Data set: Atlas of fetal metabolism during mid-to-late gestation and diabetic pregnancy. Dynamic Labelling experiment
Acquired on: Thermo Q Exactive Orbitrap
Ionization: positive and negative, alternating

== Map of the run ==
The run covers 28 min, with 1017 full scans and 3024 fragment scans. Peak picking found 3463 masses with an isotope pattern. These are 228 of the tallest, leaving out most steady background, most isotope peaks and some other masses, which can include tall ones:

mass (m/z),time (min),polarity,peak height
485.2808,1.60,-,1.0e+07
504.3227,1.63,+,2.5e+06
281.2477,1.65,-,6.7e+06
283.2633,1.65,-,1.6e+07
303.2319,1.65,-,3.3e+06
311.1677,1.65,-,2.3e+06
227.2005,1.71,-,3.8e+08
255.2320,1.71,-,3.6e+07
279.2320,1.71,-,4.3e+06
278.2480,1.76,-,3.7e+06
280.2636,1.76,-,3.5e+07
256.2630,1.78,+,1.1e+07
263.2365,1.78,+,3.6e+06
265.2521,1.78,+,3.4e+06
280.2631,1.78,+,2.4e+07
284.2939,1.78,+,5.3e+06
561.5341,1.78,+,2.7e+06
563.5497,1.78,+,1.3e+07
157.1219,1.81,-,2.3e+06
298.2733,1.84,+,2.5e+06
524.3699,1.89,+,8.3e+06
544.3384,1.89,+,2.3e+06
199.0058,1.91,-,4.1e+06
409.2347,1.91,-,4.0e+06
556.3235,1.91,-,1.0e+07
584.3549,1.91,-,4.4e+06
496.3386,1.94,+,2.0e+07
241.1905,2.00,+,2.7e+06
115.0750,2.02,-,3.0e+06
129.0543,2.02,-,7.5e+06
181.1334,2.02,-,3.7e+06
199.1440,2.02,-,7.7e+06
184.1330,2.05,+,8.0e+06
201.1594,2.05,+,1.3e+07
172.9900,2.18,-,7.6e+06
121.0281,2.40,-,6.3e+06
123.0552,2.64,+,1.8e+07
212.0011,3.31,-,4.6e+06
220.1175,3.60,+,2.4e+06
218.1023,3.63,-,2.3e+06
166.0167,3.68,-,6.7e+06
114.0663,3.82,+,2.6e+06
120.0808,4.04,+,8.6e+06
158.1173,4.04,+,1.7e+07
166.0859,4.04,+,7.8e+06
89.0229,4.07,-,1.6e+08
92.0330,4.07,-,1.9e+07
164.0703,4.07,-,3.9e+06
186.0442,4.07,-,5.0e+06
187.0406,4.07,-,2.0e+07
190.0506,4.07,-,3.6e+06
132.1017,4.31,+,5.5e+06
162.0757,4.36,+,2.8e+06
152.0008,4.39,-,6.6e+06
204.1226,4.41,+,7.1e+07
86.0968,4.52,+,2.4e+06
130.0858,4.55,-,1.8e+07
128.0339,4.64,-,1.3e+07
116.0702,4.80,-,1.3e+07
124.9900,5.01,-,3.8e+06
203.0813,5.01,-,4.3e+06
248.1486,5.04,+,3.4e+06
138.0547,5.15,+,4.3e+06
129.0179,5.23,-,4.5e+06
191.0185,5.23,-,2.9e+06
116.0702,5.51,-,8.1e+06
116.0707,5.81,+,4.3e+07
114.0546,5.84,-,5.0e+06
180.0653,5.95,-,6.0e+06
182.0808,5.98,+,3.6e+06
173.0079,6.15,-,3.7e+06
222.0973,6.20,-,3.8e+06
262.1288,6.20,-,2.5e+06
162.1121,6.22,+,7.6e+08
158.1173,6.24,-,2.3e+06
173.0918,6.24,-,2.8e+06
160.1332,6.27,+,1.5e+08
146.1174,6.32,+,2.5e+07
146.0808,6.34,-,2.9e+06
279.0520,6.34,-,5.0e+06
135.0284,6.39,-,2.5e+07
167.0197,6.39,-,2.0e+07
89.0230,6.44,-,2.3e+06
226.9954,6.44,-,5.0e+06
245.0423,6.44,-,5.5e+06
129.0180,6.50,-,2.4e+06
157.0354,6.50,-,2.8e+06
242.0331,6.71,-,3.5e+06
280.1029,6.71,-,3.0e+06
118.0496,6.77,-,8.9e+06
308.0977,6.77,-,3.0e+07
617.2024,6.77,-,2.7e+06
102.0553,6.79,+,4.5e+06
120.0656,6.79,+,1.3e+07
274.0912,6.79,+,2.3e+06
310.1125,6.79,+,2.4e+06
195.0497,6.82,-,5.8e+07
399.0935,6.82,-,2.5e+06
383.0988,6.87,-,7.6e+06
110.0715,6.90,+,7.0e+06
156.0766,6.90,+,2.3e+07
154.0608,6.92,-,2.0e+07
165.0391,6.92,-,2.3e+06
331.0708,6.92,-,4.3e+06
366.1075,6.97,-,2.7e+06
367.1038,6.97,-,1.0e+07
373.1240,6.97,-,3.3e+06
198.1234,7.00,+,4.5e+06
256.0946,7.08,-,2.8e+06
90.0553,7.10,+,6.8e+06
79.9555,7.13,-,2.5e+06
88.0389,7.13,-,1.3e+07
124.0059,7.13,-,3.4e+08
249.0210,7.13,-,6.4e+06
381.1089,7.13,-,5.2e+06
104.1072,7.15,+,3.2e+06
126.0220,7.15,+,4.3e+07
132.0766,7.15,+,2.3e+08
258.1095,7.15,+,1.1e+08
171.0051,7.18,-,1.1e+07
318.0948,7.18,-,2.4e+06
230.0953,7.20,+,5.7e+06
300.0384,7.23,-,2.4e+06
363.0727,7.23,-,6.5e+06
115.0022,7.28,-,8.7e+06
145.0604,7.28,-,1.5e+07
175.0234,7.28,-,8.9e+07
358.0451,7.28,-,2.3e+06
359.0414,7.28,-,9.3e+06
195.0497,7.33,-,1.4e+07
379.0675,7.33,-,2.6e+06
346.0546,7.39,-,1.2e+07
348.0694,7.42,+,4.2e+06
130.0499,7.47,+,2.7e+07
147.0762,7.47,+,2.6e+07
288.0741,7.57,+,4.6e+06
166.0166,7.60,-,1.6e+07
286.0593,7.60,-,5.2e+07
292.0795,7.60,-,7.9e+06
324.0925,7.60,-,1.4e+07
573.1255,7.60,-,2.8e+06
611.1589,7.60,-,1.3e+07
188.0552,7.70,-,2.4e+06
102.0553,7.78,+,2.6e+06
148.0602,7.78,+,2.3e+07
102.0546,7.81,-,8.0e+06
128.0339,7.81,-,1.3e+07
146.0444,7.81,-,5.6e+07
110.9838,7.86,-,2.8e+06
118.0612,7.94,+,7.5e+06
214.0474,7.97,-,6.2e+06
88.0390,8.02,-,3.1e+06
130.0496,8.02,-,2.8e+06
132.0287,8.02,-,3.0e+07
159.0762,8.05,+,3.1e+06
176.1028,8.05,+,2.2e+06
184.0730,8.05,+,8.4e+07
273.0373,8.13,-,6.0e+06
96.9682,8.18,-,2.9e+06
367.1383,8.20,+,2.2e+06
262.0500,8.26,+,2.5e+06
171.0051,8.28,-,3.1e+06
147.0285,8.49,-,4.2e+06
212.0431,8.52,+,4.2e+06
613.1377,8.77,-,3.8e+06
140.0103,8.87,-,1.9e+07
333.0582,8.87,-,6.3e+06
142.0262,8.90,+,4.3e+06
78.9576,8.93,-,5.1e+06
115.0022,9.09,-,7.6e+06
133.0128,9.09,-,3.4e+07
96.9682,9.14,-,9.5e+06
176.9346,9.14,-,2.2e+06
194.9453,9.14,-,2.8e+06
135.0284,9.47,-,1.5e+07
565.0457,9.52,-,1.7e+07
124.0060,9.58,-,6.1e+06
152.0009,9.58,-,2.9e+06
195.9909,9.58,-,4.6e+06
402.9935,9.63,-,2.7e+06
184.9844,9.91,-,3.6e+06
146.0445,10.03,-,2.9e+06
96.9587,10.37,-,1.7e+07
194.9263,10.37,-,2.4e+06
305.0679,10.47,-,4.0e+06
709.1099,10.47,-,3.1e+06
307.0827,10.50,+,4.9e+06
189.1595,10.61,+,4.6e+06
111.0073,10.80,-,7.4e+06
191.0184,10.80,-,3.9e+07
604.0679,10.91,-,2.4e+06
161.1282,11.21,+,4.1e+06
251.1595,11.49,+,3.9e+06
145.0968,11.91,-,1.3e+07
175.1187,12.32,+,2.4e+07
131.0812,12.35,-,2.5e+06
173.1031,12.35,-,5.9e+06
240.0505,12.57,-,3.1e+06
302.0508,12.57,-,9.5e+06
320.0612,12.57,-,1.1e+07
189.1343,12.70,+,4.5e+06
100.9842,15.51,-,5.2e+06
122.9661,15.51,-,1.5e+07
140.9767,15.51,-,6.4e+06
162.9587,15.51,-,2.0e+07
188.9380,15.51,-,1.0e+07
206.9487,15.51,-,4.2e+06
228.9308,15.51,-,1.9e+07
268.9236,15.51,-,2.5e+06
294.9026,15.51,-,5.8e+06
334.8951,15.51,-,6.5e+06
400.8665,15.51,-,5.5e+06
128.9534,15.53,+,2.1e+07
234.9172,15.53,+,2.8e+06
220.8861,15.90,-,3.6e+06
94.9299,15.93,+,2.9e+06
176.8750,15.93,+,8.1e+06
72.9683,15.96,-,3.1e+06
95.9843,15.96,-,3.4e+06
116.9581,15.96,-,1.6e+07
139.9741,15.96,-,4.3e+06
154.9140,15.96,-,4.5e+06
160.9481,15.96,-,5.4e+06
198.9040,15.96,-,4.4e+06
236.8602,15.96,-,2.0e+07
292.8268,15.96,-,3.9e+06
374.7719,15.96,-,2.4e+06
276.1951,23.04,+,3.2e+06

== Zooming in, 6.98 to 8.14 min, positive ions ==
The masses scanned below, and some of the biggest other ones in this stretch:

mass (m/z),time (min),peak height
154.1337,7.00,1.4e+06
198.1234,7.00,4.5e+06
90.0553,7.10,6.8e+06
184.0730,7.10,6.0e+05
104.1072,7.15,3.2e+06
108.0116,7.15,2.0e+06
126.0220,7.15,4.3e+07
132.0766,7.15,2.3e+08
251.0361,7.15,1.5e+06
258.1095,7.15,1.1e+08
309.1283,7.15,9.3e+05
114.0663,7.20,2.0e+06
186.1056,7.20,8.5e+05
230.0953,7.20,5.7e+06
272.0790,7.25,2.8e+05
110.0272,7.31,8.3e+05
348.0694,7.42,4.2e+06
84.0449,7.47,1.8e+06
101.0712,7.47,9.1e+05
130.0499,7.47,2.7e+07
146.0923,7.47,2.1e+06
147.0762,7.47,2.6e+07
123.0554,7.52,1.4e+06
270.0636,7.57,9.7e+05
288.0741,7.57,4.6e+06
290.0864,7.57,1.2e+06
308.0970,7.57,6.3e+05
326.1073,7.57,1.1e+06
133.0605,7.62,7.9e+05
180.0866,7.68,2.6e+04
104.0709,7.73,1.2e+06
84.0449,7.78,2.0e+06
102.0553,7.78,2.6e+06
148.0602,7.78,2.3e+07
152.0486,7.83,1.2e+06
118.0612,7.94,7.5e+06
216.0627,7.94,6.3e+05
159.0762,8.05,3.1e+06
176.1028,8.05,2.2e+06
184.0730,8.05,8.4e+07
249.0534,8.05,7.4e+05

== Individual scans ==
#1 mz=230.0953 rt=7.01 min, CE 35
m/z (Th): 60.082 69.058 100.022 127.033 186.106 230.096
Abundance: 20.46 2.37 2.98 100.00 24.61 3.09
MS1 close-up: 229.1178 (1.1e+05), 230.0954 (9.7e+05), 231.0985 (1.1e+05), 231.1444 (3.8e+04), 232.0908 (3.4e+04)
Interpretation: Losses: CO2 (carbon dioxide) to 186.106. Level 2: Ergothioneine | C9H15N3O2S | [M+H]+ | C[N+](C)(C)C(Cc1c[nH]c(=S)[nH]1)C(=O)[O-]

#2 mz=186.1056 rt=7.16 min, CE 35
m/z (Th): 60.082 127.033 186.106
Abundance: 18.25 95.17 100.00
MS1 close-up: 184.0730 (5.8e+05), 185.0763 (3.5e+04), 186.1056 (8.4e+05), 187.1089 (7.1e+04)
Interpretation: Appears at about the same time as scan 1, which has this ion among its fragments, so it may be a piece formed before the scan. From this scan alone: Ion formula C8H16N3S+; adduct and structure open. (p = 1.00).
Structure candidates for C8H16N3S [M]+, most likely first: C[N+](C)(C)CCc1c[nH]c(=S)[nH]1 (0.26); none of these (0.74)

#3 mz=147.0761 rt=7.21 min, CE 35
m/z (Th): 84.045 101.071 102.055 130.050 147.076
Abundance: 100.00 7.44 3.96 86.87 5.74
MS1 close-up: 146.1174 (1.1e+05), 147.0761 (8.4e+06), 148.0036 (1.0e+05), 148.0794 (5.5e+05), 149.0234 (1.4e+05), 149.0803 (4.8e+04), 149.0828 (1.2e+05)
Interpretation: C5H10N2O3, seen as [M+H]+; assigned to Glutamine, NC(=O)CCC(N)C(=O)O. (p = 0.91). Likely class: Carboxylic acids and derivatives.
Structure candidates for C5H10N2O3 [M+H]+, most likely first: Glutamine, NC(=O)CCC(N)C(=O)O (0.91); none of these (0.09)

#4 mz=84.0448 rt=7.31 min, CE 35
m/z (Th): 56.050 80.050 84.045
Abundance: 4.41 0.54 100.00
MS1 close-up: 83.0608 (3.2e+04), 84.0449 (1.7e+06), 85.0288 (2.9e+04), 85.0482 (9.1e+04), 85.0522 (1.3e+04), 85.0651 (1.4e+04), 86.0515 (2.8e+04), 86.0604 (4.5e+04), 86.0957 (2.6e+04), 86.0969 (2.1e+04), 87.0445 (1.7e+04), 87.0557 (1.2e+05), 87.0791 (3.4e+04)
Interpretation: Appears at about the same time as scan 3, whose fragments include this mass, so it may be a piece broken off in the ion source. Without that clue: Losses from the precursor: CO to 56.050. Ion formula C4H6NO+; adduct and structure open. (p = 0.95)

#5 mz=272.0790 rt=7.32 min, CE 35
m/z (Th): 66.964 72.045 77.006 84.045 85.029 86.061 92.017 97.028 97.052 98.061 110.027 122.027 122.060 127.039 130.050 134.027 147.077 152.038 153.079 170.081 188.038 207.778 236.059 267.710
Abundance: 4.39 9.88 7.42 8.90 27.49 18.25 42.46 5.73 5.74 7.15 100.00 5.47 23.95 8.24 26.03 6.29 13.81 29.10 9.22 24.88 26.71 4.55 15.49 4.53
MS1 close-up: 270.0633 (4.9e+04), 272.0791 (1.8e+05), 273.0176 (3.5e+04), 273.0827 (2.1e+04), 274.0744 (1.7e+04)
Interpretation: Losses from the precursor: 2 H2O to 236.059, C6H10O5 to 110.027, C6H12O6 to 92.017. Small ions: 130.050 C5H8NO3+, 86.061 C4H8NO+, 85.029 C4H5O2+, 84.045 C4H6NO+, 72.045 C3H6NO+. Candidate ion formulas, none certain: C8H18NO7S+, score 0.41.

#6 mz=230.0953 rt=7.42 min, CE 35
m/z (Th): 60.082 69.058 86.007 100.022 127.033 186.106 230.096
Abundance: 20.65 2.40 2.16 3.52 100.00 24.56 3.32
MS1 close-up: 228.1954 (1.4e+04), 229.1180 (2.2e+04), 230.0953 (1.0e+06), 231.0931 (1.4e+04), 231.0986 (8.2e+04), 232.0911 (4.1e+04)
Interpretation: Putatively Ergothioneine (C9H16N3O2S, [M]+): C[N+](C)(C)C(Cc1c[nH]c(=S)[nH]1)C(=O)O

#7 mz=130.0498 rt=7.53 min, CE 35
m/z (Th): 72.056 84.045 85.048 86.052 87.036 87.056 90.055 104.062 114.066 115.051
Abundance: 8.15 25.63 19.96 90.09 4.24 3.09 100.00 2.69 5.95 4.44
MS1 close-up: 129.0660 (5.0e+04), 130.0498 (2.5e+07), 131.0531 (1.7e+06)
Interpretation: This mass peaks at the same time as that of scan 3, and together they fit one molecule, C5H10N2O3, as [M+H]+ there and [M+H-NH3]+ here. That would make the ion C5H8NO3+.

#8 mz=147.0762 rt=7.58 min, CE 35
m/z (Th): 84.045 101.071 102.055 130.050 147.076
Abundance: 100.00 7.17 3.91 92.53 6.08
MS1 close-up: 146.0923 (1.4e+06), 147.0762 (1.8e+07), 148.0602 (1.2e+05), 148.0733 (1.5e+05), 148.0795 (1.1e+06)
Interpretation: C5H10N2O3, seen as [M+H]+; assigned to Glutamine, NC(=O)CCC(N)C(=O)O. (p = 0.91).
Structure candidates for C5H10N2O3 [M+H]+, most likely first: Glutamine, NC(=O)CCC(N)C(=O)O (0.91); none of these (0.09)

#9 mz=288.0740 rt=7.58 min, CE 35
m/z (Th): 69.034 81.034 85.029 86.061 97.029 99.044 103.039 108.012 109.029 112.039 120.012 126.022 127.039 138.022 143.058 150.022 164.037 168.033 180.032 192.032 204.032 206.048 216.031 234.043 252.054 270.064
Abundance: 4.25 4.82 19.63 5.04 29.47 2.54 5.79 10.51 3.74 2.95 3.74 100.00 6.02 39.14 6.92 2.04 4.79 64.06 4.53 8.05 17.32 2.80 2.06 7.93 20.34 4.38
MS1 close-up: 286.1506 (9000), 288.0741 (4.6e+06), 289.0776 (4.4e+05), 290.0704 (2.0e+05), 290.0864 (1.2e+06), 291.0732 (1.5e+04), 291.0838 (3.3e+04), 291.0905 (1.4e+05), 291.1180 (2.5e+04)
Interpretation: Likely formula C8H17NO8S ([M+H]+, ion C8H18NO8S+). (p = 0.98).
Structure candidates for C8H17NO8S [M+H]+, most likely first: O=C(CNCCS(=O)(=O)O)C(O)C(O)C(O)CO (0.24); O=CC(NCCS(=O)(=O)O)C(O)C(O)C(O)CO (in silico) (0.12); none of these (0.64)

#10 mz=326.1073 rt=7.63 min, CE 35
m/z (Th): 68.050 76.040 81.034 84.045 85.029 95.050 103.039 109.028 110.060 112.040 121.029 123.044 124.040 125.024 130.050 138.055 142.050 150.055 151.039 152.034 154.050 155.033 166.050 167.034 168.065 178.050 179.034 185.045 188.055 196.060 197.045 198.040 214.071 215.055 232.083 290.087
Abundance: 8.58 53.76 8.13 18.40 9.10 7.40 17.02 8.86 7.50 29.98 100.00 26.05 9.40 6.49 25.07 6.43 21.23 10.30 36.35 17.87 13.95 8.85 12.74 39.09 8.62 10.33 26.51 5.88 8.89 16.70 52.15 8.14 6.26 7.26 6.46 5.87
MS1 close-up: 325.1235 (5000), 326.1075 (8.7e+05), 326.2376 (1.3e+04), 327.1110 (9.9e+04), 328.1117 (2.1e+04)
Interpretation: Fragment formulas: 121.029 C7H5O2+, 76.040 C2H6NO2+. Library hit: N-Glycolylneuraminic acid; C11H19NO10; [M+H]+; O=C(CO)NC1C(O)CC(O)(C(=O)O)OC1C(O)C(O)CO.

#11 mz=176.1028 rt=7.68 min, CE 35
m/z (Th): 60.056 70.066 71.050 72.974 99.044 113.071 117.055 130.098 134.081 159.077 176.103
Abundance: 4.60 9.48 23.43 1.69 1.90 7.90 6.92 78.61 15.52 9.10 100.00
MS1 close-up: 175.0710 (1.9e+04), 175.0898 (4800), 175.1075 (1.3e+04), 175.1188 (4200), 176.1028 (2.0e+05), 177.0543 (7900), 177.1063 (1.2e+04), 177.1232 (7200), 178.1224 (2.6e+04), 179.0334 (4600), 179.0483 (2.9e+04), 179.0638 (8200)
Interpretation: Losses from the precursor: NH3 to 159.077, CH2O2 to 130.098. Tentatively 5-Guanidino-2-hydroxypentanoic acid, N=C(N)NCCCC(O)C(=O)O (C6H13N3O3, [M+H]+). (p = 0.61).
Structure candidates for C6H13N3O3 [M+H]+, most likely first: 5-Guanidino-2-hydroxypentanoic acid, N=C(N)NCCCC(O)C(=O)O (0.61); none of these (0.39)

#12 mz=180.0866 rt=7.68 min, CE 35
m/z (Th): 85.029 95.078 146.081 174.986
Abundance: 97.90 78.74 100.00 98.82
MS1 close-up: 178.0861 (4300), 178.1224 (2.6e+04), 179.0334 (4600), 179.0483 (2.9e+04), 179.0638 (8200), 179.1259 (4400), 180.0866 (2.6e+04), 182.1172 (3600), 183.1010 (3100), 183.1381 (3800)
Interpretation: Best ion formula, uncertain: C6H14NO5+.

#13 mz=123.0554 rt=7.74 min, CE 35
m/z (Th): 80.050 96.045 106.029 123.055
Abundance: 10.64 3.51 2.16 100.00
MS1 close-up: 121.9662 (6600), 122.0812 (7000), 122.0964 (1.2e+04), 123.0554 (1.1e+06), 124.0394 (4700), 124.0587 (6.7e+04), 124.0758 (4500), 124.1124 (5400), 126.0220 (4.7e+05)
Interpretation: Losses from the precursor: NH3 to 106.029, HCN to 96.045, HNCO to 80.050. Peaks explained: 106.029 C6H4NO+, 96.045 C5H6NO+, 80.050 C5H6N+. Tentatively Nicotinamide, NC(=O)c1cccnc1 (C6H6N2O, [M+H]+). (p = 0.54). Likely class: Pyridines and derivatives.
Structure candidates for C6H6N2O [M+H]+, most likely first: Nicotinamide, NC(=O)c1cccnc1 (0.54); none of these (0.46)

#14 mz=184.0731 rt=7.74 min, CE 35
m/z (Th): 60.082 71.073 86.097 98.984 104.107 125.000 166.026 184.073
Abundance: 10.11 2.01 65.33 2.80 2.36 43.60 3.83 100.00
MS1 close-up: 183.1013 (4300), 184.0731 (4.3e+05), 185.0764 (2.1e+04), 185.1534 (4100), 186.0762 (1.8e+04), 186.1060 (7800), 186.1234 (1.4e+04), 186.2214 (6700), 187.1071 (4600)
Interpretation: Ion formula C5H15NO4P+; adduct and structure open. (p = 1.00)

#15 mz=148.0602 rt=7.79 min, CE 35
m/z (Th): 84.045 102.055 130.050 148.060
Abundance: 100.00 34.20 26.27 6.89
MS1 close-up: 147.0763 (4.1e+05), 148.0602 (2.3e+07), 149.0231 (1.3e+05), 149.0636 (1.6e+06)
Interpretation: C5H9NO4, seen as [M+H]+; assigned to glutamic acid, NC(CCC(=O)O)C(=O)O. (p = 0.94).
Structure candidates for C5H9NO4 [M+H]+, most likely first: glutamic acid, NC(CCC(=O)O)C(=O)O (0.94); none of these (0.06)

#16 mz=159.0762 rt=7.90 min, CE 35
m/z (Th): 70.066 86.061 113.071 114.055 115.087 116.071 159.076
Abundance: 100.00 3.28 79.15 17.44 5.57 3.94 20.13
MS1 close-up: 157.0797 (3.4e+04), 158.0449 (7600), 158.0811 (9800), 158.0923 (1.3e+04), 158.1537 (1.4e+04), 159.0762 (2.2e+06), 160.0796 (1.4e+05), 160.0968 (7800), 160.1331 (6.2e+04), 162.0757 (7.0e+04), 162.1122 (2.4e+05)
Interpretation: This mass peaks at the same time as that of scan 11, and together they fit one molecule, C6H13N3O3, as [M+H]+ there and [M+H-NH3]+ here. So this ion is probably C6H11N2O3+.
Structure candidates for C6H10N2O3 [M+H]+, most likely first: NC(CCCN=C=O)C(=O)O (in silico) (0.09); 2-oxo-1,3-diazepane-4-carboxylic acid, O=C1NCCCC(C(=O)O)N1 (0.07); none of these (0.84)

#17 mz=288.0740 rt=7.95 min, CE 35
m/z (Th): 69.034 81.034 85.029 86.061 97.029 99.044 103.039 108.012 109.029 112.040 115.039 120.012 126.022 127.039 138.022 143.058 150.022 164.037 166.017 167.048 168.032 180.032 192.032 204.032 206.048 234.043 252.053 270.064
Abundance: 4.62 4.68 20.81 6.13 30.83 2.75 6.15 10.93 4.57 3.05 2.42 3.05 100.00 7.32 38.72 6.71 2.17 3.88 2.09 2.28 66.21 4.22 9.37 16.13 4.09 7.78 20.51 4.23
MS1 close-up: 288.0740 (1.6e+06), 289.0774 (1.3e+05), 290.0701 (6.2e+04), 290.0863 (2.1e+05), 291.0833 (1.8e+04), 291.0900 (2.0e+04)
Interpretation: Likely formula C8H17NO8S ([M+H]+, ion C8H18NO8S+). (p = 0.98).
Structure candidates for C8H17NO8S [M+H]+, most likely first: O=C(CNCCS(=O)(=O)O)C(O)C(O)C(O)CO (0.24); O=CC(NCCS(=O)(=O)O)C(O)C(O)C(O)CO (in silico) (0.12); none of these (0.64)

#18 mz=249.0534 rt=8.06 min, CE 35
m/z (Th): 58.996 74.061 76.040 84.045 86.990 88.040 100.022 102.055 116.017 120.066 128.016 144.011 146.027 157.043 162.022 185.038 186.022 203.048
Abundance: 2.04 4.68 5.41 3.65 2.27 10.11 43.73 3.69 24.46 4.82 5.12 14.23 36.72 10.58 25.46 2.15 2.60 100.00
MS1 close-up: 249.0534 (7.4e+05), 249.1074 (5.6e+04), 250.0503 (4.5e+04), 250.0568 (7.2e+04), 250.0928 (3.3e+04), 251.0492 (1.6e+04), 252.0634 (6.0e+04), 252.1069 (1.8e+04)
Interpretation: Likely formula C8H12N2O5S ([M+H]+, ion C8H13N2O5S+). (p = 0.98).
Structure candidates for C8H12N2O5S [M+H]+, most likely first: CC1(C(=O)O)NC(C(=O)NCC(=O)O)CS1 (in silico) (0.17); O=C(O)CNC(=O)C1CSCC(C(=O)O)N1 (in silico) (0.03); none of these (0.80)

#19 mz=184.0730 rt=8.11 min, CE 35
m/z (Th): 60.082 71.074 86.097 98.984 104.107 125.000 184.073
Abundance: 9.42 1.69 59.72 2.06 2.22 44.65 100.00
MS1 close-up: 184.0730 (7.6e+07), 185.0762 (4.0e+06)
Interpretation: Ion formula C5H15NO4P+; adduct and structure open. (p = 1.00)

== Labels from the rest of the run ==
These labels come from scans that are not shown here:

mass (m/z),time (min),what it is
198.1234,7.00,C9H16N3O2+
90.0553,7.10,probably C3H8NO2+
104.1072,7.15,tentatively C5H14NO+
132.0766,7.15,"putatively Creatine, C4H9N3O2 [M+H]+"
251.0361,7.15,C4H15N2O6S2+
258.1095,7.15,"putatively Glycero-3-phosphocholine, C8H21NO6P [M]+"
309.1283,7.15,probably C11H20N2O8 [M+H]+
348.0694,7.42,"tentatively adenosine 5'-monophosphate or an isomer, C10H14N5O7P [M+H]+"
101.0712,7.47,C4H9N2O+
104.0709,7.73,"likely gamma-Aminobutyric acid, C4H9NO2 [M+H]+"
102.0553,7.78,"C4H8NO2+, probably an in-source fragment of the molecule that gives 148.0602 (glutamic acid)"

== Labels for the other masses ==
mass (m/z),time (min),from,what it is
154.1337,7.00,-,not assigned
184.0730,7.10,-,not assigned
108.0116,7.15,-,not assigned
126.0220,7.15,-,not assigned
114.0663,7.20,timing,probably [M+H-H2O]+ of the molecule that gives 132.0766 (putatively Creatine)
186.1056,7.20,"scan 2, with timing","C8H16N3S+, probably an in-source fragment of the molecule that gives 230.0953 (putatively Ergothioneine)"
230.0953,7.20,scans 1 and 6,"putatively Ergothioneine, C9H15N3O2S [M+H]+"
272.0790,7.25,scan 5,not assigned
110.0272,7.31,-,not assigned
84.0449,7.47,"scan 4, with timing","C4H6NO+, probably an in-source fragment of the molecule that gives 147.0762 (Glutamine)"
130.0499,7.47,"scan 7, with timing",probably [M+H-NH3]+ of the molecule that gives 147.0762 (Glutamine)
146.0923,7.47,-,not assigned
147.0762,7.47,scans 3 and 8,"Glutamine, C5H10N2O3 [M+H]+"
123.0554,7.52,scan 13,"tentatively Nicotinamide, C6H6N2O [M+H]+"
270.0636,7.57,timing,probably [M+H-H2O]+ of the molecule that gives 288.0741 (C8H17NO8S)
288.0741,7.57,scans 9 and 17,probably C8H17NO8S [M+H]+
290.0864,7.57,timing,probably [M+H-2H2O]+ of the molecule that gives 326.1073 (putatively N-Glycolylneuraminic acid)
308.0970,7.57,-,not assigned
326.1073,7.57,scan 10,"putatively N-Glycolylneuraminic acid, C11H19NO10 [M+H]+"
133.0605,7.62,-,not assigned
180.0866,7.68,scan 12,tentatively C6H14NO5+
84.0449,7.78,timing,probably an in-source fragment of the molecule that gives 148.0602 (glutamic acid)
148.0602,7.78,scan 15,"glutamic acid, C5H9NO4 [M+H]+"
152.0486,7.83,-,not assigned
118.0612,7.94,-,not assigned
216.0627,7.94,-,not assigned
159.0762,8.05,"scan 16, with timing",probably [M+H-NH3]+ of the molecule that gives 176.1028 (tentatively 5-Guanidino-2-hydroxypentanoic acid)
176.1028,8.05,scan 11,"tentatively 5-Guanidino-2-hydroxypentanoic acid, C6H13N3O3 [M+H]+"
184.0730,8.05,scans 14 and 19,C5H15NO4P+
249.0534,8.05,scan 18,probably C8H12N2O5S [M+H]+

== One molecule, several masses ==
- At 7.15 min, 2 masses probably come from one molecule, putatively Creatine (C4H9N3O2): 132.0766 [M+H]+ and 114.0663 [M+H-H2O]+.
- At 7.20 min, 2 masses probably come from one molecule, putatively Ergothioneine (C9H15N3O2S): 230.0953 [M+H]+ and 186.1056 fragment.
- At 7.47 min, 3 masses probably come from one molecule, Glutamine (C5H10N2O3): 147.0762 [M+H]+, 130.0499 [M+H-NH3]+ and 84.0449 fragment.
- At 7.57 min, 2 masses probably come from one molecule, putatively N-Glycolylneuraminic acid (C11H19NO10): 326.1073 [M+H]+ and 290.0864 [M+H-2H2O]+.
- At 7.57 min, 2 masses probably come from one molecule, C8H17NO8S: 288.0741 [M+H]+ and 270.0636 [M+H-H2O]+.
- At 7.78 min, 3 masses probably come from one molecule, glutamic acid (C5H9NO4): 148.0602 [M+H]+, 84.0449 fragment and 102.0553 fragment.
- At 8.05 min, 2 masses probably come from one molecule, tentatively 5-Guanidino-2-hydroxypentanoic acid (C6H13N3O3): 176.1028 [M+H]+ and 159.0762 [M+H-NH3]+.